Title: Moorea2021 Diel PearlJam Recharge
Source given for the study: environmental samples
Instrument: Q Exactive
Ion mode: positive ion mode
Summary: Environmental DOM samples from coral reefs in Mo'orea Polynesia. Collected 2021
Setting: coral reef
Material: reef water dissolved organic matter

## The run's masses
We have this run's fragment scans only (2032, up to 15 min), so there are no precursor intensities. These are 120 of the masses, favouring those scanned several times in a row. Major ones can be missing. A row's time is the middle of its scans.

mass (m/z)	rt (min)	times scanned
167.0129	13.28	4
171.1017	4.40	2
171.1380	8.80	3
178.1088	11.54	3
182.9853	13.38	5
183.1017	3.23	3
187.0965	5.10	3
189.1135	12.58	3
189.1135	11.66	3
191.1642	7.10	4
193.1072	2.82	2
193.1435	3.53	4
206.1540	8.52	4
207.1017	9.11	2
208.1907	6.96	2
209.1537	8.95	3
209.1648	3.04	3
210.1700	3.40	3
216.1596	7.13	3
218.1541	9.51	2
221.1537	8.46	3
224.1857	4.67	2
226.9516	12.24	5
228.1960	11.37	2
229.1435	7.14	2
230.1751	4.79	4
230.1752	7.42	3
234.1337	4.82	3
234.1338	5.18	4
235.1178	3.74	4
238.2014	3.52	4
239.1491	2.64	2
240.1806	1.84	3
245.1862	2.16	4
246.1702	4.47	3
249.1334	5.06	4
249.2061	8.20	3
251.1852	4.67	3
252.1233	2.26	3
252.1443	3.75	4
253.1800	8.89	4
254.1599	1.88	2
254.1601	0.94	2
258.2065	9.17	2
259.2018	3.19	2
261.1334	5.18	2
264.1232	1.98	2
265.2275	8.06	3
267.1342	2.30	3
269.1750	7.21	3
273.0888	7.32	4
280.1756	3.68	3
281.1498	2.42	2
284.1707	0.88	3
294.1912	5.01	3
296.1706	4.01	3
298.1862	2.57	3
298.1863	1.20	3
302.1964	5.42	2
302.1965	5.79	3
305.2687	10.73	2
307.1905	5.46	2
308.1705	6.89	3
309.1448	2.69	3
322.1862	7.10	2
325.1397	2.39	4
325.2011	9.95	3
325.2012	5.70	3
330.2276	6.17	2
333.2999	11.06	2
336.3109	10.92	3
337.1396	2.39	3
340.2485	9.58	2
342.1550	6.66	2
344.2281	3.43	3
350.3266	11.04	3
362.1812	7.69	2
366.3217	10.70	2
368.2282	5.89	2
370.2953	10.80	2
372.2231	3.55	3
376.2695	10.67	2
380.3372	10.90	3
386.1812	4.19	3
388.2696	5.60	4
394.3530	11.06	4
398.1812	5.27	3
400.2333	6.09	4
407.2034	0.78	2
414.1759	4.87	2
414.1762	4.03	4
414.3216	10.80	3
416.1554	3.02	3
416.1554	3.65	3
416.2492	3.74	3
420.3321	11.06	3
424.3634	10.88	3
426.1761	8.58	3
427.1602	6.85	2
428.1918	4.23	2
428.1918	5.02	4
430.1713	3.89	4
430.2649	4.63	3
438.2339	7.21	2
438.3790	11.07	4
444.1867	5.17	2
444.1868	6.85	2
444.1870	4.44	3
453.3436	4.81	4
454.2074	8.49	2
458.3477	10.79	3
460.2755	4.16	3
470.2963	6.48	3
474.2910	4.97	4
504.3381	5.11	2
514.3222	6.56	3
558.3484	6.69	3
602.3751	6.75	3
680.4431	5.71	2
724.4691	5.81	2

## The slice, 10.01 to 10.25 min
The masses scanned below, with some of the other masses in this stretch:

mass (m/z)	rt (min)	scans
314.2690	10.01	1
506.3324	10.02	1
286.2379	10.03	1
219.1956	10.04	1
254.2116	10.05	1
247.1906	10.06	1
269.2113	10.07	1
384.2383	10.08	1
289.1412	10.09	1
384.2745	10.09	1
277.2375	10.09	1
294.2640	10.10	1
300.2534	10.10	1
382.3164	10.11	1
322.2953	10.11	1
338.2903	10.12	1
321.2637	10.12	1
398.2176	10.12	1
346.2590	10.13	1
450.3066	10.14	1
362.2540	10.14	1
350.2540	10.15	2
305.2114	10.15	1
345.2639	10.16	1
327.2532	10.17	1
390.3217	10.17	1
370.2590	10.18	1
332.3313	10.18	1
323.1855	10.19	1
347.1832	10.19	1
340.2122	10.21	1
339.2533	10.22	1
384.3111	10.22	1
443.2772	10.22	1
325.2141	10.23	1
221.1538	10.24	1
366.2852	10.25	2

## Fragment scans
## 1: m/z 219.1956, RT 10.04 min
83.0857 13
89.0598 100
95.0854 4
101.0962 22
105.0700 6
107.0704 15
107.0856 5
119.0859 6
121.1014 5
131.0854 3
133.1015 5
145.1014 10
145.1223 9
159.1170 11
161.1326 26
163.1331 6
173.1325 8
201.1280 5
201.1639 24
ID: Tentatively 1-[2-(2-butoxyethoxy)ethoxy]butane, CCCCOCCOCCOCCCC or a related isomer (C12H26O3, [M+H]+).
Annotated peaks: 83.0857 C6H11+ | 101.0962 C6H13O+ | 107.0704 C4H11O3+ | 107.0856 C8H11+ | 121.1014 C9H13+ | 145.1223 C8H17O2+ (C4H10O lost) | 163.1331 C8H19O3+ (C4H8 lost)

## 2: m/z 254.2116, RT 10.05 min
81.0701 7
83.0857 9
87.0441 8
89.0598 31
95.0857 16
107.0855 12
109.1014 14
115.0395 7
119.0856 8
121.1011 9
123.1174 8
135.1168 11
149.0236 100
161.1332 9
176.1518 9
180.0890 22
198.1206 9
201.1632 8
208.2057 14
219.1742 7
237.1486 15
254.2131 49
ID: C15H28NO2+; most likely C15H24O2 as [M+NH4]+. No structure assigned.

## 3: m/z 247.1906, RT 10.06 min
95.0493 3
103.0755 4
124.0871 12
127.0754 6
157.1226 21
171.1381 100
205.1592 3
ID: C13H27O4+; most likely C13H26O4 as [M+H]+. No structure assigned.
Annotated peaks: 127.0754 C7H11O2+ | 157.1226 C9H17O2+ (C4H10O2 lost) | 171.1381 C10H19O2+ (C3H8O2 lost)

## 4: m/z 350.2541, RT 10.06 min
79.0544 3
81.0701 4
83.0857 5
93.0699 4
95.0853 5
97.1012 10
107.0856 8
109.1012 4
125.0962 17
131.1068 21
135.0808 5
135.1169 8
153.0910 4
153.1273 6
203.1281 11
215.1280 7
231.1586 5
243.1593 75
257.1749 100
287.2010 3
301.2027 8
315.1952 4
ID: C17H36NO6+; most likely C17H32O6 as [M+NH4]+. No structure assigned.
Annotated peaks: 81.0701 C6H9+ | 83.0857 C6H11+ | 95.0853 C7H11+ | 97.1012 C7H13+ | 107.0856 C8H11+ | 125.0962 C8H13O+ | 131.1068 C7H15O2+ | 135.0808 C9H11O+ | 135.1169 C10H15+ | 153.0910 C9H13O2+ | 153.1273 C10H17O+ | 203.1281 C10H19O4+ | 231.1586 C12H23O4+ | 257.1749 C14H25O4+

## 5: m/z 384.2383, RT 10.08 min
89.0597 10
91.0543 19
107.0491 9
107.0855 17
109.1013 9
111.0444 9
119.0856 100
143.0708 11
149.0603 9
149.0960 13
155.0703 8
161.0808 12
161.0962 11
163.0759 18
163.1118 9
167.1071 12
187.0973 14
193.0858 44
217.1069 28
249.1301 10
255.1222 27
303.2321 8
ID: C20H34NO6+; most likely C20H30O6 as [M+NH4]+. No structure assigned.
Annotated peaks: 89.0597 C4H9O2+ | 91.0543 C7H7+ | 107.0491 C7H7O+ | 107.0855 C8H11+ | 109.1013 C8H13+ | 111.0444 C6H7O2+ | 119.0856 C9H11+ | 143.0708 C7H11O3+ | 149.0603 C9H9O2+ | 149.0960 C10H13O+ | 155.0703 C8H11O3+ | 161.0808 C7H13O4+ | 161.0962 C11H13O+ | 163.0759 C10H11O2+ | 163.1118 C11H15O+ | 167.1071 C10H15O2+ | 187.0973 C9H15O4+ | 193.0858 C11H13O3+ | 217.1069 C10H17O5+ | 255.1222 C13H19O5+

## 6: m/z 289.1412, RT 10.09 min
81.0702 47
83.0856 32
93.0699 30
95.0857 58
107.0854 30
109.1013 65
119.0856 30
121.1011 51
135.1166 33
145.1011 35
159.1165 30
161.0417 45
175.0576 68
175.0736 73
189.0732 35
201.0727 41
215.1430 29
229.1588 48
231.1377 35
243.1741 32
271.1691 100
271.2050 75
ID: C15H22NaO4+; most likely C15H22O4 as [M+Na]+. No structure assigned.
Annotated peaks: 81.0702 C6H9+ | 83.0856 C6H11+ | 93.0699 C7H9+ | 95.0857 C7H11+ | 107.0854 C8H11+ | 109.1013 C8H13+ | 119.0856 C9H11+ | 121.1011 C9H13+ | 135.1166 C10H15+ | 145.1011 C11H13+ | 159.1165 C12H15+ | 175.0736 C9H12NaO2+ | 215.1430 C15H19O+ | 231.1377 C15H19O2+

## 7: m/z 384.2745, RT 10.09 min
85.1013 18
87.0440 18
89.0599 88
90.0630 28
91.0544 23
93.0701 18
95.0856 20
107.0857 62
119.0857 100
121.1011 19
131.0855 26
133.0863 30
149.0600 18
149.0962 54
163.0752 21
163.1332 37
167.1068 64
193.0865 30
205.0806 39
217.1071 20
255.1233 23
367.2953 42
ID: Ion formula probably C21H38NO5+.
Annotated peaks: 85.1013 C6H13+ | 87.0440 C4H7O2+ | 91.0544 C7H7+ | 93.0701 C7H9+ | 95.0856 C7H11+ | 107.0857 C8H11+ | 119.0857 C9H11+ | 121.1011 C9H13+ | 131.0855 C10H11+ | 149.0600 C9H9O2+ | 149.0962 C10H13O+ | 163.0752 C10H11O2+ | 163.1332 C8H19O3+ | 167.1068 C10H15O2+ | 193.0865 C11H13O3+ | 217.1071 C10H17O5+ | 255.1233 C13H19O5+

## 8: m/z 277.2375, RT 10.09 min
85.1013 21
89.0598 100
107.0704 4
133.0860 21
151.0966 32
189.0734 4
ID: [M+H]+ of C15H32O4, probably 2-[2-(2-nonoxyethoxy)ethoxy]ethanol, CCCCCCCCCOCCOCCOCCO. Likely class: Organooxygen compounds.
Annotated peaks: 85.1013 C6H13+ | 107.0704 C4H11O3+ | 151.0966 C6H15O4+
Candidates for C15H32O4 [M+H]+, with the chance of each: 2-[2-(2-nonoxyethoxy)ethoxy]ethanol, CCCCCCCCCOCCOCCOCCO: 0.74 | 2-[2-[2-(2-methyloctoxy)ethoxy]ethoxy]ethanol, CCCCCCC(C)COCCOCCOCCO: 0.03 | not listed: 0.23

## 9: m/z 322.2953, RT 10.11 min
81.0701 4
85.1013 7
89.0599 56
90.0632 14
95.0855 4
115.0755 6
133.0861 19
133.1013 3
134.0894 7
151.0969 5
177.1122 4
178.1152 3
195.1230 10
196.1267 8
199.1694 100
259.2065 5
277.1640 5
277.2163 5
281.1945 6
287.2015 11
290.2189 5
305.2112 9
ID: Ion formula probably C17H40NO4+. Some main peaks are unassigned, so the spectrum may be mixed.

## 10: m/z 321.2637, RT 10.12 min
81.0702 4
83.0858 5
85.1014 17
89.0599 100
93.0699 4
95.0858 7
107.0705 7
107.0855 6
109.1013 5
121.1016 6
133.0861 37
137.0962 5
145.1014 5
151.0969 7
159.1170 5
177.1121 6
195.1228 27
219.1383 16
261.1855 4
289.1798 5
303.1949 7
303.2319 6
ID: Tentatively 2-[2-[2-(2-nonoxyethoxy)ethoxy]ethoxy]ethanol, CCCCCCCCCOCCOCCOCCOCCO or a related isomer (C17H36O5, [M+H]+). Likely class: Organooxygen compounds.
Annotated peaks: 81.0702 C6H9+ | 83.0858 C6H11+ | 85.1014 C6H13+ | 93.0699 C7H9+ | 95.0858 C7H11+ | 107.0705 C4H11O3+ | 107.0855 C8H11+ | 109.1013 C8H13+ | 121.1016 C9H13+ | 137.0962 C9H13O+ | 145.1014 C11H13+ | 151.0969 C6H15O4+ | 159.1170 C12H15+ | 195.1228 C8H19O5+
Candidates for C17H36O5 [M+H]+, with the chance of each: 2-[2-[2-(2-nonoxyethoxy)ethoxy]ethoxy]ethanol, CCCCCCCCCOCCOCCOCCOCCO: 0.20 | not listed: 0.80

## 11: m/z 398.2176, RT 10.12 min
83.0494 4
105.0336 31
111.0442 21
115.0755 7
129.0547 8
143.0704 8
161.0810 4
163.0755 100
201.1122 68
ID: C20H32NO7+; most likely C20H28O7 as [M+NH4]+. No structure assigned. Likely class: Benzene and substituted derivatives.
Annotated peaks: 105.0336 C7H5O+ | 111.0442 C6H7O2+ | 115.0755 C6H11O2+ | 129.0547 C6H9O3+ | 143.0704 C7H11O3+ | 163.0755 C10H11O2+ | 201.1122 C10H17O4+

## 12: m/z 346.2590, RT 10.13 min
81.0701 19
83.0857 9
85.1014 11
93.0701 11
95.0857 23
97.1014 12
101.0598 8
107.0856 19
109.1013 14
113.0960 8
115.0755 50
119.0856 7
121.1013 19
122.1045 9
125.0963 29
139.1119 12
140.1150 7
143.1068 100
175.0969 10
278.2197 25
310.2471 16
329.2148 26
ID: Ion formula probably C18H36NO5+.
Annotated peaks: 81.0701 C6H9+ | 83.0857 C6H11+ | 85.1014 C6H13+ | 93.0701 C7H9+ | 95.0857 C7H11+ | 97.1014 C7H13+ | 101.0598 C5H9O2+ | 107.0856 C8H11+ | 109.1013 C8H13+ | 113.0960 C7H13O+ | 115.0755 C6H11O2+ | 119.0856 C9H11+ | 121.1013 C9H13+ | 125.0963 C8H13O+ | 139.1119 C9H15O+ | 143.1068 C8H15O2+ | 175.0969 C8H15O4+

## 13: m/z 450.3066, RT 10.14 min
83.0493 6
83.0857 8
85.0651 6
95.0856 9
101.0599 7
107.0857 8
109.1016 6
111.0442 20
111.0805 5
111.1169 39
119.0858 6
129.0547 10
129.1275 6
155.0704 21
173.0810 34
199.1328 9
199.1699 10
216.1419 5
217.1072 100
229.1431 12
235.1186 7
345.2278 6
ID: C22H44NO8+; most likely C22H40O8 as [M+NH4]+. No structure assigned.
Annotated peaks: 83.0493 C5H7O+ | 83.0857 C6H11+ | 85.0651 C5H9O+ | 95.0856 C7H11+ | 101.0599 C5H9O2+ | 107.0857 C8H11+ | 109.1016 C8H13+ | 111.0442 C6H7O2+ | 111.0805 C7H11O+ | 111.1169 C8H15+ | 119.0858 C9H11+ | 129.0547 C6H9O3+ | 129.1275 C8H17O+ | 155.0704 C8H11O3+ | 173.0810 C8H13O4+ | 199.1328 C11H19O3+ | 199.1699 C12H23O2+ | 217.1072 C10H17O5+ | 229.1431 C12H21O4+ | 235.1186 C10H19O6+ | 345.2278 C18H33O6+

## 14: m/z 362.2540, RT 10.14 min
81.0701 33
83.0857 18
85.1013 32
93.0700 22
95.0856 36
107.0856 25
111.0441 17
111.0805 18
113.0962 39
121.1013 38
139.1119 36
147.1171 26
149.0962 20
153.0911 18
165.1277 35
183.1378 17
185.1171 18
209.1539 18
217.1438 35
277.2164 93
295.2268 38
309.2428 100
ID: C18H36NO6+; most likely C18H32O6 as [M+NH4]+. No structure assigned. Likely class: Fatty Acyls. A better scan would help confirm this.
Annotated peaks: 81.0701 C6H9+ | 83.0857 C6H11+ | 85.1013 C6H13+ | 93.0700 C7H9+ | 95.0856 C7H11+ | 107.0856 C8H11+ | 111.0441 C6H7O2+ | 111.0805 C7H11O+ | 113.0962 C7H13O+ | 121.1013 C9H13+ | 139.1119 C9H15O+ | 147.1171 C11H15+ | 149.0962 C10H13O+ | 153.0911 C9H13O2+ | 165.1277 C11H17O+ | 183.1378 C11H19O2+ | 185.1171 C10H17O3+ | 217.1438 C11H21O4+

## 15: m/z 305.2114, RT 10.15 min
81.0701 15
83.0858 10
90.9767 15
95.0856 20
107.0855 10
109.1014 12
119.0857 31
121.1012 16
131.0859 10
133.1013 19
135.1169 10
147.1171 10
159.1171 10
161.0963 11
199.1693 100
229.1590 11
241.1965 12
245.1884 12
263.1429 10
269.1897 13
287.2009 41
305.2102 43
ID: Ion formula C19H29O3+; adduct and structure open.
Annotated peaks: 81.0701 C6H9+ | 83.0858 C6H11+ | 95.0856 C7H11+ | 107.0855 C8H11+ | 109.1014 C8H13+ | 119.0857 C9H11+ | 121.1012 C9H13+ | 131.0859 C10H11+ | 133.1013 C10H13+ | 135.1169 C10H15+ | 147.1171 C11H15+ | 159.1171 C12H15+ | 161.0963 C11H13O+ | 199.1693 C12H23O2+ | 229.1590 C16H21O+ (C3H8O2 lost) | 269.1897 C19H25O+ (2 H2O lost) | 287.2009 C19H27O2+ (H2O lost) | 305.2102 C19H29O3+ (precursor)

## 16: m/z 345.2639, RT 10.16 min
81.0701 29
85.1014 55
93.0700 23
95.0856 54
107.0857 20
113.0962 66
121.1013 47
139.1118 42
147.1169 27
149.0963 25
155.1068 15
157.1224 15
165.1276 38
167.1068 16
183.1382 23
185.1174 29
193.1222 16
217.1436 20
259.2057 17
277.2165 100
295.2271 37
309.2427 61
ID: A weak lead: FA 18:1;O3 methyl ester, C19H36O5, [M+H]+.
Annotated peaks: 81.0701 C6H9+ | 85.1014 C6H13+ | 93.0700 C7H9+ | 95.0856 C7H11+ | 107.0857 C8H11+ | 113.0962 C7H13O+ | 121.1013 C9H13+ | 139.1118 C9H15O+ | 147.1169 C11H15+ | 149.0963 C10H13O+ | 155.1068 C9H15O2+ | 157.1224 C9H17O2+ | 165.1276 C11H17O+ | 167.1068 C10H15O2+ | 183.1382 C11H19O2+ | 185.1174 C10H17O3+ | 217.1436 C11H21O4+ | 259.2057 C18H27O+ | 277.2165 C18H29O2+ | 295.2271 C18H31O3+ | 309.2427 C19H33O3+ (2 H2O lost)

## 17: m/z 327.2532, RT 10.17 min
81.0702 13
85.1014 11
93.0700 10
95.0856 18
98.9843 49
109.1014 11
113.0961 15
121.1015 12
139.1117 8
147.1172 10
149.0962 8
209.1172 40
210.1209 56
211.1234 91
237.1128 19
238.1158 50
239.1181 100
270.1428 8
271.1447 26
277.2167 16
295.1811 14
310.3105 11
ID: C19H35O4+; most likely C19H34O4 as [M+H]+. No structure assigned. Some main peaks are unassigned, so the spectrum may be mixed.

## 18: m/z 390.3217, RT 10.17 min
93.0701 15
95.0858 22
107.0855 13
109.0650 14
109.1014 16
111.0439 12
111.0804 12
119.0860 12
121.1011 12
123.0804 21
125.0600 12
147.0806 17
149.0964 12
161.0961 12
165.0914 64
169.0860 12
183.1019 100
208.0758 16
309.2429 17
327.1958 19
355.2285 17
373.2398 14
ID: Formula candidates: C21H44NO5+ 0.73. Assuming C21H44NO5+: assigned ions: 309.2429 C19H33O3+, 183.1019 C10H15O3+, 169.0860 C9H13O3+, 165.0914 C10H13O2+, 161.0961 C11H13O+, 149.0964 C10H13O+, 147.0806 C10H11O+, 125.0600 C7H9O2+, 123.0804 C8H11O+, 121.1011 C9H13+, 119.0860 C9H11+, 111.0804 C7H11O+, 111.0439 C6H7O2+, 109.1014 C8H13+, 109.0650 C7H9O+, 107.0855 C8H11+, 95.0858 C7H11+, 93.0701 C7H9+.

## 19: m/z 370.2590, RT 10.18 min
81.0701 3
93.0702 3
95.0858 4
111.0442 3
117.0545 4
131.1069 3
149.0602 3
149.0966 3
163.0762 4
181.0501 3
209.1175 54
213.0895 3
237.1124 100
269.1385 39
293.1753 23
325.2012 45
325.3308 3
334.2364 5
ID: Ion formula probably C20H36NO5+.
Annotated peaks: 209.1175 C12H17O3+ | 269.1385 C14H21O5+ | 293.1753 C17H25O4+ | 325.2012 C18H29O5+ (C2H7N lost)

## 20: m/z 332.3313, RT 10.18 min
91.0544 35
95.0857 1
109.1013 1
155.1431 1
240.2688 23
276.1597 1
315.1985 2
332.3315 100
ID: Benzyl-dimethyl-tetradecylammonium, CCCCCCCCCCCCCC[N+](C)(C)Cc1ccccc1 or a close isomer (C23H42N, [M]+). Likely class: Benzene and substituted derivatives.
Annotated peaks: 91.0544 C7H7+ | 240.2688 C16H34N+ (C7H8 lost) | 332.3315 C23H42N+ (precursor)

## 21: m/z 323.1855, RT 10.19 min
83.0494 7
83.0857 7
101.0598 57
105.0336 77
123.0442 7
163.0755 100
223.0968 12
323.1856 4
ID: C18H27O5+; most likely C18H26O5 as [M+H]+. No structure assigned.
Annotated peaks: 83.0494 C5H7O+ | 83.0857 C6H11+ | 101.0598 C5H9O2+ | 105.0336 C7H5O+ | 123.0442 C7H7O2+ | 163.0755 C10H11O2+ | 223.0968 C12H15O4+ | 323.1856 C18H27O5+ (precursor)

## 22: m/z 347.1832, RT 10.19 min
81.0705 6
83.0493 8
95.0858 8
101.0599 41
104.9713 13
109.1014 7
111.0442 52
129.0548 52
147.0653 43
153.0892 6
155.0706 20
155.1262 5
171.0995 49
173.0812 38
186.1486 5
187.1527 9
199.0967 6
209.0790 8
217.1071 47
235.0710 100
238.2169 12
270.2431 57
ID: Ion formula probably C18H28NaO5+. Another ion of the same compound would help confirm this.
Annotated peaks: 81.0705 C6H9+ | 83.0493 C5H7O+ | 95.0858 C7H11+ | 101.0599 C5H9O2+ | 109.1014 C8H13+ | 111.0442 C6H7O2+ | 129.0548 C6H9O3+ | 147.0653 C6H11O4+ | 153.0892 C7H14NaO2+ | 155.0706 C8H11O3+ | 171.0995 C7H16NaO3+ | 173.0812 C8H13O4+ | 199.0967 C10H15O4+ | 209.0790 C9H14NaO4+ | 217.1071 C10H17O5+

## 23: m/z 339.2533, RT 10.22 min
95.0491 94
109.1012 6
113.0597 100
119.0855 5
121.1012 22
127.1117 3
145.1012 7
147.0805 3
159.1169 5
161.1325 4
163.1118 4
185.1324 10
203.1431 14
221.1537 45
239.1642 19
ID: C20H35O4+; most likely C20H34O4 as [M+H]+. No structure assigned.
Annotated peaks: 95.0491 C6H7O+ | 109.1012 C8H13+ | 113.0597 C6H9O2+ | 119.0855 C9H11+ | 121.1012 C9H13+ | 145.1012 C11H13+ | 159.1169 C12H15+ | 161.1325 C12H17+ | 163.1118 C11H15O+ | 185.1324 C14H17+ | 221.1537 C14H21O2+ | 239.1642 C14H23O3+

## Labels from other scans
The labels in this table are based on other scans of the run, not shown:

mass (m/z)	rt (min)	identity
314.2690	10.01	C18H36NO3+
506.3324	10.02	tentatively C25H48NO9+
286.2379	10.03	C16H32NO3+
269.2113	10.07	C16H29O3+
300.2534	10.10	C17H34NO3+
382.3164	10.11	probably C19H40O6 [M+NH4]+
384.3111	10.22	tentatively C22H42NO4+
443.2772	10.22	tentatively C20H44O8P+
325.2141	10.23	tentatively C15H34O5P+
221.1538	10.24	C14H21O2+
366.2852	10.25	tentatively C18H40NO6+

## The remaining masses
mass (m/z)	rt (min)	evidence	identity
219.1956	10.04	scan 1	tentatively 1-[2-(2-butoxyethoxy)ethoxy]butane or an isomer, C12H26O3 [M+H]+, usually a lab contaminant
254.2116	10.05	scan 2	probably C15H24O2 [M+NH4]+
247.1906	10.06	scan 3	probably C13H26O4 [M+H]+
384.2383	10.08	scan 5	probably C20H30O6 [M+NH4]+
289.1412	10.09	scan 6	probably C15H22O4 [M+Na]+
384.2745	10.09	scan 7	tentatively C21H38NO5+
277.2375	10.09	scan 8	likely 2-[2-(2-nonoxyethoxy)ethoxy]ethanol, C15H32O4 [M+H]+, usually a lab contaminant
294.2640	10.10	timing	probably [M+NH4]+ of the molecule that gives 277.2375 (likely 2-[2-(2-nonoxyethoxy)ethoxy]ethanol), usually a lab contaminant
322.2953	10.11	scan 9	tentatively C17H40NO4+ (the spectrum may be mixed)
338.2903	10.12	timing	probably [M+NH4]+ of the molecule that gives 321.2637 (C17H36O5), usually a lab contaminant
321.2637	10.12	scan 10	tentatively 2-[2-[2-(2-nonoxyethoxy)ethoxy]ethoxy]ethanol or an isomer, C17H36O5 [M+H]+, usually a lab contaminant
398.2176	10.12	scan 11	probably C20H28O7 [M+NH4]+
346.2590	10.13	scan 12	tentatively C18H36NO5+
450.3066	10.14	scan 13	probably C22H40O8 [M+NH4]+
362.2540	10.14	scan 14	probably C18H32O6 [M+NH4]+
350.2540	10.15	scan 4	probably C17H32O6 [M+NH4]+
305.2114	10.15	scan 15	C19H29O3+
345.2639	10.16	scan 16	tentatively FA 18:1;O3 methyl ester, C19H36O5 [M+H]+
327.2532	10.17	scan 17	probably C19H34O4 [M+H]+ (the spectrum may be mixed)
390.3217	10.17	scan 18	unassigned
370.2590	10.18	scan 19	tentatively C20H36NO5+
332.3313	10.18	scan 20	Benzyl-dimethyl-tetradecylammonium or an isomer, C23H42N [M]+, usually a lab contaminant
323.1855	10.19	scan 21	probably C18H26O5 [M+H]+
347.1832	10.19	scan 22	tentatively C18H28NaO5+
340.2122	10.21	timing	probably [M+NH4]+ of the molecule that gives 323.1855 (C18H26O5)
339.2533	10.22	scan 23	probably C20H34O4 [M+H]+

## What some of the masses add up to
- At 10.09 min, 2 masses probably come from one molecule, likely 2-[2-(2-nonoxyethoxy)ethoxy]ethanol (C15H32O4), usually a lab contaminant: 277.2375 [M+H]+ and 294.2640 [M+NH4]+.
- At 10.12 min, 2 masses probably come from one molecule, tentatively 2-[2-[2-(2-nonoxyethoxy)ethoxy]ethoxy]ethanol or an isomer (C17H36O5), usually a lab contaminant: 321.2637 [M+H]+ and 338.2903 [M+NH4]+.
- At 10.19 min, 2 masses probably come from one molecule, C18H26O5: 323.1855 [M+H]+ and 340.2122 [M+NH4]+.